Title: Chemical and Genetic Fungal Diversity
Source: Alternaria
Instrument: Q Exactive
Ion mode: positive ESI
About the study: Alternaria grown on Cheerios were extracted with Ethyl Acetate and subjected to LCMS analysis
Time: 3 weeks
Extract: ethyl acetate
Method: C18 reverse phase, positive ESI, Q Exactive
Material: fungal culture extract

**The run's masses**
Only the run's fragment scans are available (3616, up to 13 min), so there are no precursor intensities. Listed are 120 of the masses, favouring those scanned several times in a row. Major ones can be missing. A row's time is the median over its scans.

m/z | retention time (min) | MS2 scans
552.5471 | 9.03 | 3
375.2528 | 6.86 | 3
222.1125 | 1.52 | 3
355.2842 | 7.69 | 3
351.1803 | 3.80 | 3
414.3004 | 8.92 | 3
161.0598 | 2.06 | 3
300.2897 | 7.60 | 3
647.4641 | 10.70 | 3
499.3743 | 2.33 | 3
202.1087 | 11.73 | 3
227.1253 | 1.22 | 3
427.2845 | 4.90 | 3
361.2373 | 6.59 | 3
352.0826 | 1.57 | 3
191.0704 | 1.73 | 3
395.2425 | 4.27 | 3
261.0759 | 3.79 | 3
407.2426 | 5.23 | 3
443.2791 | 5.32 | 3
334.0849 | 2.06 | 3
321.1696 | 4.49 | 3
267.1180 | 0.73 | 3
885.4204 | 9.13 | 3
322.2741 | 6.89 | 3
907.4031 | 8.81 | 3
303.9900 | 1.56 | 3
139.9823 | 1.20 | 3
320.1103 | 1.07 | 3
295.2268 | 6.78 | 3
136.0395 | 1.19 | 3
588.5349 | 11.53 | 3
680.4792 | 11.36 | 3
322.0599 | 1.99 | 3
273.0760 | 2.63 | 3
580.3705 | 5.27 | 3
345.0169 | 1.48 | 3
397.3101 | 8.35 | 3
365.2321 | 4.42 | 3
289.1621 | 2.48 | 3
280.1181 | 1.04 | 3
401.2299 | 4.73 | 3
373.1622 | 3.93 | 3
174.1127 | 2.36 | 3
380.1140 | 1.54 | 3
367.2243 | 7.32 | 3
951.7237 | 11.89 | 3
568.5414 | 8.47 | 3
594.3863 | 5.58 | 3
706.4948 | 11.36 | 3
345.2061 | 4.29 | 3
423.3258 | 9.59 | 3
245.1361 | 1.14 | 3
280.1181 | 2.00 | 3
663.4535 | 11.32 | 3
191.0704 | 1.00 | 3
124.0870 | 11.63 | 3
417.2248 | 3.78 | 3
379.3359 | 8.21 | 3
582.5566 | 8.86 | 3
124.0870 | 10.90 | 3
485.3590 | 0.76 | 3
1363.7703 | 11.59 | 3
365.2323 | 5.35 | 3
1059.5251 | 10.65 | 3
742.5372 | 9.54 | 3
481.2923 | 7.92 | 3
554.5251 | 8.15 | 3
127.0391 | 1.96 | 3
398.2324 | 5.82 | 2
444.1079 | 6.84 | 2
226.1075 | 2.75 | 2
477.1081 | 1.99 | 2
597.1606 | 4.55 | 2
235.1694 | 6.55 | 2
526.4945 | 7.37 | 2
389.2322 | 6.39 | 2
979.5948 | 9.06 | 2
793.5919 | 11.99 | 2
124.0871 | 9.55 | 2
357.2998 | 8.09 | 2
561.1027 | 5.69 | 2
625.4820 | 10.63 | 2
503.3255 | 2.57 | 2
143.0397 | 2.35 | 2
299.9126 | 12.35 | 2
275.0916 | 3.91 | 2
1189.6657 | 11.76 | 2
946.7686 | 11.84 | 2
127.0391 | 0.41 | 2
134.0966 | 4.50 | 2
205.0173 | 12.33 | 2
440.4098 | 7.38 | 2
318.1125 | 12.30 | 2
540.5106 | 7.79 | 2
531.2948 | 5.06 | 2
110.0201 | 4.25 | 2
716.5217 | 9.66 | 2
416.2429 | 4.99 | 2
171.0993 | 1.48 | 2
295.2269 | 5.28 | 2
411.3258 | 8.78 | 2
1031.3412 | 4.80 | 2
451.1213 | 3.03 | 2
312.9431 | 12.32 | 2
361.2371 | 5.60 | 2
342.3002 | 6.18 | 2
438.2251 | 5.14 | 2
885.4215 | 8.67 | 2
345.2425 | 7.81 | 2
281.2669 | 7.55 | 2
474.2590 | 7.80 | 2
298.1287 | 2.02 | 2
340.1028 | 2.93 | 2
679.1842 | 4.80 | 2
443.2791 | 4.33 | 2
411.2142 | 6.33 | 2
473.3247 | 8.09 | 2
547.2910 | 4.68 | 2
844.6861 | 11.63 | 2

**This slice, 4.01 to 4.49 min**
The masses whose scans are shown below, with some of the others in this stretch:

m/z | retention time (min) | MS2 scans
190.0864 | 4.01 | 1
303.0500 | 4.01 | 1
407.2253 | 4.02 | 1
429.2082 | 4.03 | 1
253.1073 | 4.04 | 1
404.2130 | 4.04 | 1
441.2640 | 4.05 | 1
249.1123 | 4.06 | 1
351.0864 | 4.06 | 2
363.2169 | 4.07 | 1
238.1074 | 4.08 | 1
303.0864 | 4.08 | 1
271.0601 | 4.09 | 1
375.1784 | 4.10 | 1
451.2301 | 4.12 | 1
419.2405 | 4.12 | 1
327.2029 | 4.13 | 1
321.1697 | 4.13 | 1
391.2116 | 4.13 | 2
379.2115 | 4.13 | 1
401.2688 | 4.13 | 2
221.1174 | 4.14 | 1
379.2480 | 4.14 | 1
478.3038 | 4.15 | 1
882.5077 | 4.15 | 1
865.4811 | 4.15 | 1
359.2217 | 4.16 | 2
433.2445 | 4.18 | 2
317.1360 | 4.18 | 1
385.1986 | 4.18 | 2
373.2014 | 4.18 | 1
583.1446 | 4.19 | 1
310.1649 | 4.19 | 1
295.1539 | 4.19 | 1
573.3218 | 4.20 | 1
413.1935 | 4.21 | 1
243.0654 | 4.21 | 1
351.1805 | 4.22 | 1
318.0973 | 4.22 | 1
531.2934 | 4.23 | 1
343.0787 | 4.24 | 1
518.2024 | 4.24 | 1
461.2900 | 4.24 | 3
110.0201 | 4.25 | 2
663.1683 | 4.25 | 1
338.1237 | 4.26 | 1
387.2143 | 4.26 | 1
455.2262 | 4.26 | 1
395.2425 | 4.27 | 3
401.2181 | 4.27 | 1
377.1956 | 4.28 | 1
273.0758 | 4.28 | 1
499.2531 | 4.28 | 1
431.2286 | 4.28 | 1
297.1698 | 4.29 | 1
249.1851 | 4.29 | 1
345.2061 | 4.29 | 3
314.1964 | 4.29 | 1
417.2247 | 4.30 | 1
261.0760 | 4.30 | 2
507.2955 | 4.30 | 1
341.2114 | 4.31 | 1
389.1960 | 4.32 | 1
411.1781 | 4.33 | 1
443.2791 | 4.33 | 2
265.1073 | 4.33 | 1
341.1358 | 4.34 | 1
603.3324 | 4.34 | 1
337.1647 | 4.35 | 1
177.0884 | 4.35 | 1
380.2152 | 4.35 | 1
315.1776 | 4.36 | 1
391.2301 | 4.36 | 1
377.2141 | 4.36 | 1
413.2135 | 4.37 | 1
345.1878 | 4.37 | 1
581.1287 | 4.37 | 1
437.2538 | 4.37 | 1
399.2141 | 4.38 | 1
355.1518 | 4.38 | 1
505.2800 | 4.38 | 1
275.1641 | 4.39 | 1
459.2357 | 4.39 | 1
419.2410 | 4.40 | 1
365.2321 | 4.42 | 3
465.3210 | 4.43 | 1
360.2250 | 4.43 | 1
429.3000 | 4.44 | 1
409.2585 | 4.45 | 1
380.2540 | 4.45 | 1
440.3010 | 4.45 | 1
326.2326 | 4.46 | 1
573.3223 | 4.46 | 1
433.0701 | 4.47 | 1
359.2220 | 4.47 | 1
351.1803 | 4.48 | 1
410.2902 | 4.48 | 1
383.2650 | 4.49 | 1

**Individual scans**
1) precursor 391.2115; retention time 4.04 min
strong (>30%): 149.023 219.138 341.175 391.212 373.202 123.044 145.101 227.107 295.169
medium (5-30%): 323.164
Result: The ion is C22H31O6+.

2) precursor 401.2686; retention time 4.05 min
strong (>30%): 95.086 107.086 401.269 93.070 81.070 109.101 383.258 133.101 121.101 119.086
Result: The ion is C25H37O4+.

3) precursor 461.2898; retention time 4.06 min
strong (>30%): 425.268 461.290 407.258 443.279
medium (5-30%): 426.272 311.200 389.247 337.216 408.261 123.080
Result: The ion is C27H41O6+. Likely class: Steroids and steroid derivatives.

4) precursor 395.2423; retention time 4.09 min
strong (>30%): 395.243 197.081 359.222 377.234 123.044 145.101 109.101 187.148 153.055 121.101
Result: Best ion formula, uncertain: C22H35O6+.

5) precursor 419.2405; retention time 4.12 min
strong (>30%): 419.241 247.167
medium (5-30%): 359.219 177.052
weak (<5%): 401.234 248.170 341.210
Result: Likely formula C22H36O6 ([M+Na]+, ion C22H36NaO6+).

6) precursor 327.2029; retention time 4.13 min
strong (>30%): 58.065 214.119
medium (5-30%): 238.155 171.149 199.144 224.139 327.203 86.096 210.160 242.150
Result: Likely formula C15H26N4O4 ([M+H]+, ion C15H27N4O4+). Likely class: Carboxylic acids and derivatives.

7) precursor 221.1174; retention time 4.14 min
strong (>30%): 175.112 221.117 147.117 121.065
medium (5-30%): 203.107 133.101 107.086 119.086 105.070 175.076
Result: The ion is C13H17O3+.

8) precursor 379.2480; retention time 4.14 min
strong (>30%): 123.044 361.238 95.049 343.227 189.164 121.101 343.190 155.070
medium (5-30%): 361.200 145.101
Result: The ion is C22H35O5+. Likely class: Prenol lipids.

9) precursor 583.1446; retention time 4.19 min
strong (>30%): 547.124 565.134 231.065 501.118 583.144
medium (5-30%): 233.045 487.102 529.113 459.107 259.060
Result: The ion is C29H27O13+.

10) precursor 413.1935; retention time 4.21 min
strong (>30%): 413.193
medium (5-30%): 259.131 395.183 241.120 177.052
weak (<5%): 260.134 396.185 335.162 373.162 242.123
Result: Likely formula C22H30O6 ([M+Na]+, ion C22H30NaO6+).

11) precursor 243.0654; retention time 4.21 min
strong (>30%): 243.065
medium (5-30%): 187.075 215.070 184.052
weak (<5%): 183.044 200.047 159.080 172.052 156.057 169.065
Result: The ion is C14H11O4+.

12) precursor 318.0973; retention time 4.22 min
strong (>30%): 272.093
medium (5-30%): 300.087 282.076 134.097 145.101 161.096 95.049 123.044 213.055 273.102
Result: Likely formula C16H15NO6 ([M+H]+, ion C16H16NO6+).

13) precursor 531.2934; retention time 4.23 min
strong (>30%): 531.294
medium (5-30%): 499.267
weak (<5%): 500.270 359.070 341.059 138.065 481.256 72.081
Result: Likely formula C28H44O8 ([M+Na]+, ion C28H44NaO8+). Likely class: Steroids and steroid derivatives.

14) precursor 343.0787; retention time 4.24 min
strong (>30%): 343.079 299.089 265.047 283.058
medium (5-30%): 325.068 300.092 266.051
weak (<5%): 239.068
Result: Likely formula C16H16O7 ([M+Na]+, ion C16H16NaO7+).

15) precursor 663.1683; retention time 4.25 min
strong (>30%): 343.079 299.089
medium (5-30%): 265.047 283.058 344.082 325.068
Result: Comes out with scan 14, and together they fit one molecule, C16H16O7, as [M+Na]+ there and [2M+Na]+ here. The ion is then C32H32NaO14+.

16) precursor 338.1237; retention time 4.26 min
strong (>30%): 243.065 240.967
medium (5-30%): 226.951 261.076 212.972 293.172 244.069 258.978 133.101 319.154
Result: Comes out with scan 14, and the two masses fit one molecule, C16H16O7, as [M+Na]+ there and [M+NH4]+ here. That would make the ion C16H20NO7+.

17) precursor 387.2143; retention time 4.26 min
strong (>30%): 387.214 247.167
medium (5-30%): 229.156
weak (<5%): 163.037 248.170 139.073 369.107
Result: Likely formula C21H32O5 ([M+Na]+, ion C21H32NaO5+).
Ranked candidates for C21H32O5 [M+Na]+:
  Talarolutin B, CC1CC(=O)C2=C(O1)OC1(C)CCC3C(C)(C)C(O)CC(O)C3(C)C1C2: 21%
  Tricycloalternarene 6a, CC(CCC(O)C(C)(C)O)C1=CCC2(C)OC3=C(CC12)C(=O)CCC3O: 11%
  Tricycloalternarene E, CC(CO)CCCC(C)C1=CCC2(C)OC3=C(CC12O)C(=O)C(O)CC3: 11%
  Tricycloalternarene 6b, CC(CCC(O)C(C)(C)O)C1=CCC2(C)OC3=C(CC12)C(=O)C(O)CC3: 8%
  something else: 49%

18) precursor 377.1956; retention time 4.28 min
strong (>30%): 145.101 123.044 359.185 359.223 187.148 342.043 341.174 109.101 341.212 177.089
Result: Likely formula C21H28O6 ([M+H]+, ion C21H29O6+). Likely class: Prenol lipids.

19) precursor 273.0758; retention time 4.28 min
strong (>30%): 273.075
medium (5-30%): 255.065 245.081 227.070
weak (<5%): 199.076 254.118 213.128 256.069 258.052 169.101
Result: The ion is C15H13O5+.

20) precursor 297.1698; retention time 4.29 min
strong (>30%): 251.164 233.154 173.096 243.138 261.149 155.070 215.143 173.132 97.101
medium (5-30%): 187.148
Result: The ion is C16H25O5+.

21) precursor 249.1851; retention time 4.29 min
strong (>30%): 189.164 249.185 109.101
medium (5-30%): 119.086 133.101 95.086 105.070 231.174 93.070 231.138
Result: The ion is C16H25O2+.

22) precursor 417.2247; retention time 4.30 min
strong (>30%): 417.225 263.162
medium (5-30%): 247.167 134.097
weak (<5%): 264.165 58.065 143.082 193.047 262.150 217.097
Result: Likely formula C22H34O6 ([M+Na]+, ion C22H34NaO6+). Likely class: Prenol lipids.
Ranked candidates for C22H34O6 [M+Na]+:
  Guignardone W, COC1CC(O)C2=C(CC3C(C(C)=CCC(O)C(C)(C)O)CCC3(C)O2)C1=O: 15%
  something else: 85%

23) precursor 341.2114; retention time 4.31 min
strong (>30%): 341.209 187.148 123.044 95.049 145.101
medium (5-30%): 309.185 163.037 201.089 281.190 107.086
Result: The ion is C22H29O3+.

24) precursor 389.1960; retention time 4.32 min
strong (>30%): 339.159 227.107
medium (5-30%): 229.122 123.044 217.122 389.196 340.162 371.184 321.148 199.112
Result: The ion is C22H29O6+.

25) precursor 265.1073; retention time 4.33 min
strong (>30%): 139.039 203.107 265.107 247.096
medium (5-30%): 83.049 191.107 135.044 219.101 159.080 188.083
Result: The ion is C14H17O5+.

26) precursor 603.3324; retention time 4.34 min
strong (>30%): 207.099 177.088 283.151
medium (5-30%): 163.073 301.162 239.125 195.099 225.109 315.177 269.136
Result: No formula scored well. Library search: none.

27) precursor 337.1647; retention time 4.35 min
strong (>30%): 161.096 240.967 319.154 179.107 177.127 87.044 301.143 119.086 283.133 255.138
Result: Losses from the precursor: H2O to 319.154, 2 H2O to 301.143, 3 H2O to 283.133. Likely formula C18H24O6 ([M+H]+, ion C18H25O6+).
Ranked candidates for C18H24O6 [M+H]+:
  Dihydrotetrodecamycin, CC1OC(=O)C2=C1OC1C(O)C3(O)CCCCC3C(C)(C2=O)C1C: 5%
  CC(CCC(=O)O)C1=CCC2(C)OC3=C(CC12)C(=O)C(O)CC3O (in silico): 3%
  something else: 92%

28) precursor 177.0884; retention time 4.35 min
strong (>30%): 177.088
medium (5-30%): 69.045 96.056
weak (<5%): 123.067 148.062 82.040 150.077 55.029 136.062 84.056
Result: The ion is C7H9N6+.

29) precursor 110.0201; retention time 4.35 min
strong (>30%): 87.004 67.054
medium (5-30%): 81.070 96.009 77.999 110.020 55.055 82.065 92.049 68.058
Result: No formula scored well. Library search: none.

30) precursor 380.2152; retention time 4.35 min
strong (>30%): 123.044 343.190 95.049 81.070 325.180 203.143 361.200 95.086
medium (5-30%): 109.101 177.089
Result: Likely formula C21H30O6 ([M+H]+, ion C21H31O6+). The selected precursor is its M+1 isotope peak.

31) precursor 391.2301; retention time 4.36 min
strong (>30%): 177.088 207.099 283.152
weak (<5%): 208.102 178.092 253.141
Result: Neutral formula C15H30N6O6 ([M+H]+); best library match Hexa(methoxymethyl)melamine, SMILES COCN(COC)c1nc(N(COC)COC)nc(N(COC)COC)n1. (Organic nitrogen compounds > Organonitrogen compounds)

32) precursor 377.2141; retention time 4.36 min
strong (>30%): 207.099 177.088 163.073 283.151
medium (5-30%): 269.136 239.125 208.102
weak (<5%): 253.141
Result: [M+H]+ of C14H28N6O6; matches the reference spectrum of COCN(CO)c1nc(N(COC)COC)nc(N(COC)COC)n1.

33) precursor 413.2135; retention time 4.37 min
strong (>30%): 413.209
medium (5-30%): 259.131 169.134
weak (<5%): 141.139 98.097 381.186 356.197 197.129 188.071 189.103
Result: Appears at about the same time as scan 31, and together they fit one molecule, C15H30N6O6, as [M+H]+ there and [M+Na]+ here. From this scan alone: By mass alone: 169.134 C9H17N2O+, 141.139 C8H17N2+, 98.097 C6H12N+. No formula scored well. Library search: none.

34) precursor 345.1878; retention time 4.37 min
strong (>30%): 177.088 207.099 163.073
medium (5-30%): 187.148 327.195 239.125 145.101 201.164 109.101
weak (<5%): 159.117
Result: Best ion formula, uncertain: C13H25N6O5+. Another ion of the same compound would help confirm this.

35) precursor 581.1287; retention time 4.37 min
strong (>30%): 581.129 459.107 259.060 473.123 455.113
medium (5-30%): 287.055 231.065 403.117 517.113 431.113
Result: Likely formula C29H24O13 ([M+H]+, ion C29H25O13+).

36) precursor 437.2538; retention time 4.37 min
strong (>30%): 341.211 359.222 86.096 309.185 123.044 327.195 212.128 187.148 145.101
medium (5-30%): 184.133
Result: By mass alone: 145.101 C11H13+, 123.044 C7H7O2+, 86.096 C5H12N+. Often a marker: 86.096 (leucine or isoleucine immonium); isomers are possible. No formula scored well. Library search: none.

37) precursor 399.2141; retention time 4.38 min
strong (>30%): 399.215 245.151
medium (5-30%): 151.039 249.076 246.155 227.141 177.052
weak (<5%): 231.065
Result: Likely formula C22H32O5 ([M+Na]+, ion C22H32NaO5+).

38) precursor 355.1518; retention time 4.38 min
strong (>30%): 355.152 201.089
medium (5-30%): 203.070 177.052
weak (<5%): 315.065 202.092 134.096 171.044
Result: Likely formula C19H24O5 ([M+Na]+, ion C19H24NaO5+).

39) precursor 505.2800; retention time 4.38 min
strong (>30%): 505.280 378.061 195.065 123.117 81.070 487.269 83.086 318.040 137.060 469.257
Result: Losses from the precursor: H2O to 487.269. The ion is C28H41O8+.

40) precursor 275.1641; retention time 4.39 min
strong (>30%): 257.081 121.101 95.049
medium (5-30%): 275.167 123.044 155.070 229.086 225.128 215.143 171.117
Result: Losses from the precursor: C2H4O2 to 215.143. The ion is C17H23O3+.

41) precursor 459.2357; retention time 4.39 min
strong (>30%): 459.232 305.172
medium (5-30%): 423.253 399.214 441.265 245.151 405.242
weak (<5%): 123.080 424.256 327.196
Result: Losses from the precursor: C2H4O2 to 399.214. By mass alone: 123.080 C8H11O+. No formula scored well. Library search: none.

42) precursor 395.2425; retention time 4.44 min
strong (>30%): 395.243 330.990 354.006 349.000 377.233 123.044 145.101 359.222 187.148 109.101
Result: Elutes with scan 22, and together they fit one molecule, C22H34O6, as [M+Na]+ there and [M+H]+ here. The ion is then C22H35O6+.

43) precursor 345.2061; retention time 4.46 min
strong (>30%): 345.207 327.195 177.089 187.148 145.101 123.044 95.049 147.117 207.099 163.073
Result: The ion is C21H29O4+.

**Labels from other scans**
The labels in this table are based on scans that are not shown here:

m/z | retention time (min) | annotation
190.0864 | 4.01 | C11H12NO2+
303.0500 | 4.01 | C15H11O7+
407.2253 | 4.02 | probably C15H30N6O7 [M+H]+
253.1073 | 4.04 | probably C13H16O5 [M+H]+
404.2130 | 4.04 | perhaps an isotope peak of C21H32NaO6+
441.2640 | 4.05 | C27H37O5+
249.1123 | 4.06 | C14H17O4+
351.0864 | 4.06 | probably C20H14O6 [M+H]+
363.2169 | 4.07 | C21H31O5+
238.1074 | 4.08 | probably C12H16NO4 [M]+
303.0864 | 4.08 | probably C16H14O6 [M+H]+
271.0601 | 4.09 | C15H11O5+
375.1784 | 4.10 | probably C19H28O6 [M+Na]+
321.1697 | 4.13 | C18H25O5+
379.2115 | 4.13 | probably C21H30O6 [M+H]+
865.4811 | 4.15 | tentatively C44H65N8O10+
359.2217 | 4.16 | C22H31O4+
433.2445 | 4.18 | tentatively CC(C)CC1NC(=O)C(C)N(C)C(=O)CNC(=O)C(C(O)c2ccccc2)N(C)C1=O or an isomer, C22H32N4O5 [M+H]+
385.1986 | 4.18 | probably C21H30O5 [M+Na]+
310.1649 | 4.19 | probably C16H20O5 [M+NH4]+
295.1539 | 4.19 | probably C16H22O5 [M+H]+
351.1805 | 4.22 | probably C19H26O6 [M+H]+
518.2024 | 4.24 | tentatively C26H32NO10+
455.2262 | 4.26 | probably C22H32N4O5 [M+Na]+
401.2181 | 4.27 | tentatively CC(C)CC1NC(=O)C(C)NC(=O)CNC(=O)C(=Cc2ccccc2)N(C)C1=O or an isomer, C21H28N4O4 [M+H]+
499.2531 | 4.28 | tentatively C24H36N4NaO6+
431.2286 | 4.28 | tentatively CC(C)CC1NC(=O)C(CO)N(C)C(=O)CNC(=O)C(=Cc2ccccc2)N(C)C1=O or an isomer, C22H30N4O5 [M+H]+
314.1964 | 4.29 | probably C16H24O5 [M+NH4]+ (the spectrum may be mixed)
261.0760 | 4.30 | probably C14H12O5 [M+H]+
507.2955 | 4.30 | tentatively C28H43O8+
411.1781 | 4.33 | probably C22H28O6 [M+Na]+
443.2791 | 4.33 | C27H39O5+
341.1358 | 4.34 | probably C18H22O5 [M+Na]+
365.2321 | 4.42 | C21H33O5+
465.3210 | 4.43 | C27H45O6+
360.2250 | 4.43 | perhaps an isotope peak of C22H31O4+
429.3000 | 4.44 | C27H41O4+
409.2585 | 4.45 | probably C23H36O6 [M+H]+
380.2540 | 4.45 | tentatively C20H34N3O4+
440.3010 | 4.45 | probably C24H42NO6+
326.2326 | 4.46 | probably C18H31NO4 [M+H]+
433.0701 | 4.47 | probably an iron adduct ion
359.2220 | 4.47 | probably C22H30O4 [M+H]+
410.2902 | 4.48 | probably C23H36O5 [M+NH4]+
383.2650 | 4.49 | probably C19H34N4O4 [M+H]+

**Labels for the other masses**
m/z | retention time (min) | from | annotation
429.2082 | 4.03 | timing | probably [M+Na]+ of the molecule that gives 407.2253 (C15H30N6O7)
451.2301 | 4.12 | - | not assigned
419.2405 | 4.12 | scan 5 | probably C22H36O6 [M+Na]+
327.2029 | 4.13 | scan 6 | probably C15H26N4O4 [M+H]+
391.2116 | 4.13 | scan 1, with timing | probably [M+H]+ of the molecule that gives 413.1935 (C22H30O6)
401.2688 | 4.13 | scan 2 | C25H37O4+
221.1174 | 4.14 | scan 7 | C13H17O3+
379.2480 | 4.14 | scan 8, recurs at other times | C22H35O5+ (perhaps background, or a peak's tail)
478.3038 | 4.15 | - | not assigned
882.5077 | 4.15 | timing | probably [2M+NH4]+ of the molecule that gives 433.2445 (C22H32N4O5)
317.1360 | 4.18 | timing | probably [M+Na]+ of the molecule that gives 295.1539 (C16H22O5)
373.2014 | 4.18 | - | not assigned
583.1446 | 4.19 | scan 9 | C29H27O13+
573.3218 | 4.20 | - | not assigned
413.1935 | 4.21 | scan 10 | probably C22H30O6 [M+Na]+
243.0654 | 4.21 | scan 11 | C14H11O4+
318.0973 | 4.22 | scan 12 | probably C16H15NO6 [M+H]+
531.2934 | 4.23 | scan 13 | probably C28H44O8 [M+Na]+
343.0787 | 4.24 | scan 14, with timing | probably [M+Na]+ of the molecule that gives 338.1237 (C16H16O7)
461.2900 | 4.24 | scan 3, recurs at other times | C27H41O6+ (perhaps background, or a peak's tail)
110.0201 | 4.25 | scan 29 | not assigned
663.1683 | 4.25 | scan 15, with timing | probably [2M+Na]+ of the molecule that gives 338.1237 (C16H16O7)
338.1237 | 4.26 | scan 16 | probably C16H16O7 [M+NH4]+
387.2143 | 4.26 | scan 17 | probably C21H32O5 [M+Na]+
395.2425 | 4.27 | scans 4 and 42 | probably C22H34O6 [M+H]+
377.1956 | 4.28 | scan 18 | probably C21H28O6 [M+H]+
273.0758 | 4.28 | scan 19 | C15H13O5+
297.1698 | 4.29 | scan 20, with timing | probably [M+H]+ of the molecule that gives 314.1964 (C16H24O5)
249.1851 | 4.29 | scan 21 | C16H25O2+
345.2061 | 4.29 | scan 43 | C21H29O4+
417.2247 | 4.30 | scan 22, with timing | probably [M+Na]+ of the molecule that gives 395.2425 (C22H34O6)
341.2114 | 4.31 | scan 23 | C22H29O3+
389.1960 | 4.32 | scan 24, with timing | probably [M+H]+ of the molecule that gives 411.1781 (C22H28O6)
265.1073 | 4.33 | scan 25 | C14H17O5+
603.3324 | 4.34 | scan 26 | not assigned
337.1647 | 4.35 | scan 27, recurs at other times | probably C18H24O6 [M+H]+ (perhaps background, or a peak's tail)
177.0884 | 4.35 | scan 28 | C7H9N6+
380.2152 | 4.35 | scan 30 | perhaps an isotope peak of C21H31O6+
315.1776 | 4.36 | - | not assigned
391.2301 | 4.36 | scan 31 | putatively Hexa(methoxymethyl)melamine, C15H30N6O6 [M+H]+, usually a lab contaminant
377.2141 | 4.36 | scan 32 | putatively COCN(CO)c1nc(N(COC)COC)nc(N(COC)COC)n1, C14H28N6O6 [M+H]+, usually a lab contaminant
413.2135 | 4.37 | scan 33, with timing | probably [M+Na]+ of the molecule that gives 391.2301 (putatively Hexa(methoxymethyl)melamine), usually a lab contaminant
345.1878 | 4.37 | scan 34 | tentatively C13H25N6O5+
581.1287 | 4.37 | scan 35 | probably C29H24O13 [M+H]+
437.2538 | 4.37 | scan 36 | not assigned
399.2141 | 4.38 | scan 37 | probably C22H32O5 [M+Na]+
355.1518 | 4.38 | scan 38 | probably C19H24O5 [M+Na]+
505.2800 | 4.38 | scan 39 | C28H41O8+
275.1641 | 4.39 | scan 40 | C17H23O3+
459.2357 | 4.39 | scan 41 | not assigned
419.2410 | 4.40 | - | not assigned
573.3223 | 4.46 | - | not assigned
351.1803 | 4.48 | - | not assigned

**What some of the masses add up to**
- At 4.02 min, 2 masses probably come from one molecule, C15H30N6O7: 407.2253 [M+H]+ and 429.2082 [M+Na]+.
- At 4.18 min, 2 masses probably come from one molecule, tentatively CC(C)CC1NC(=O)C(C)N(C)C(=O)CNC(=O)C(C(O)c2ccccc2)N(C)C1=O or an isomer (C22H32N4O5): 433.2445 [M+H]+ and 882.5077 [2M+NH4]+.
- At 4.19 min, 2 masses probably come from one molecule, C16H22O5: 295.1539 [M+H]+ and 317.1360 [M+Na]+.
- At 4.21 min, 2 masses probably come from one molecule, C22H30O6: 413.1935 [M+Na]+ and 391.2116 [M+H]+.
- At 4.26 min, 3 masses probably come from one molecule, C16H16O7: 338.1237 [M+NH4]+, 343.0787 [M+Na]+ and 663.1683 [2M+Na]+.
- At 4.27 min, 2 masses probably come from one molecule, C22H34O6: 395.2425 [M+H]+ and 417.2247 [M+Na]+.
- At 4.29 min, 2 masses probably come from one molecule, C16H24O5: 314.1964 [M+NH4]+ and 297.1698 [M+H]+.
- At 4.33 min, 2 masses probably come from one molecule, C22H28O6: 411.1781 [M+Na]+ and 389.1960 [M+H]+.
- At 4.36 min, 2 masses probably come from one molecule, putatively Hexa(methoxymethyl)melamine (C15H30N6O6), usually a lab contaminant: 391.2301 [M+H]+ and 413.2135 [M+Na]+.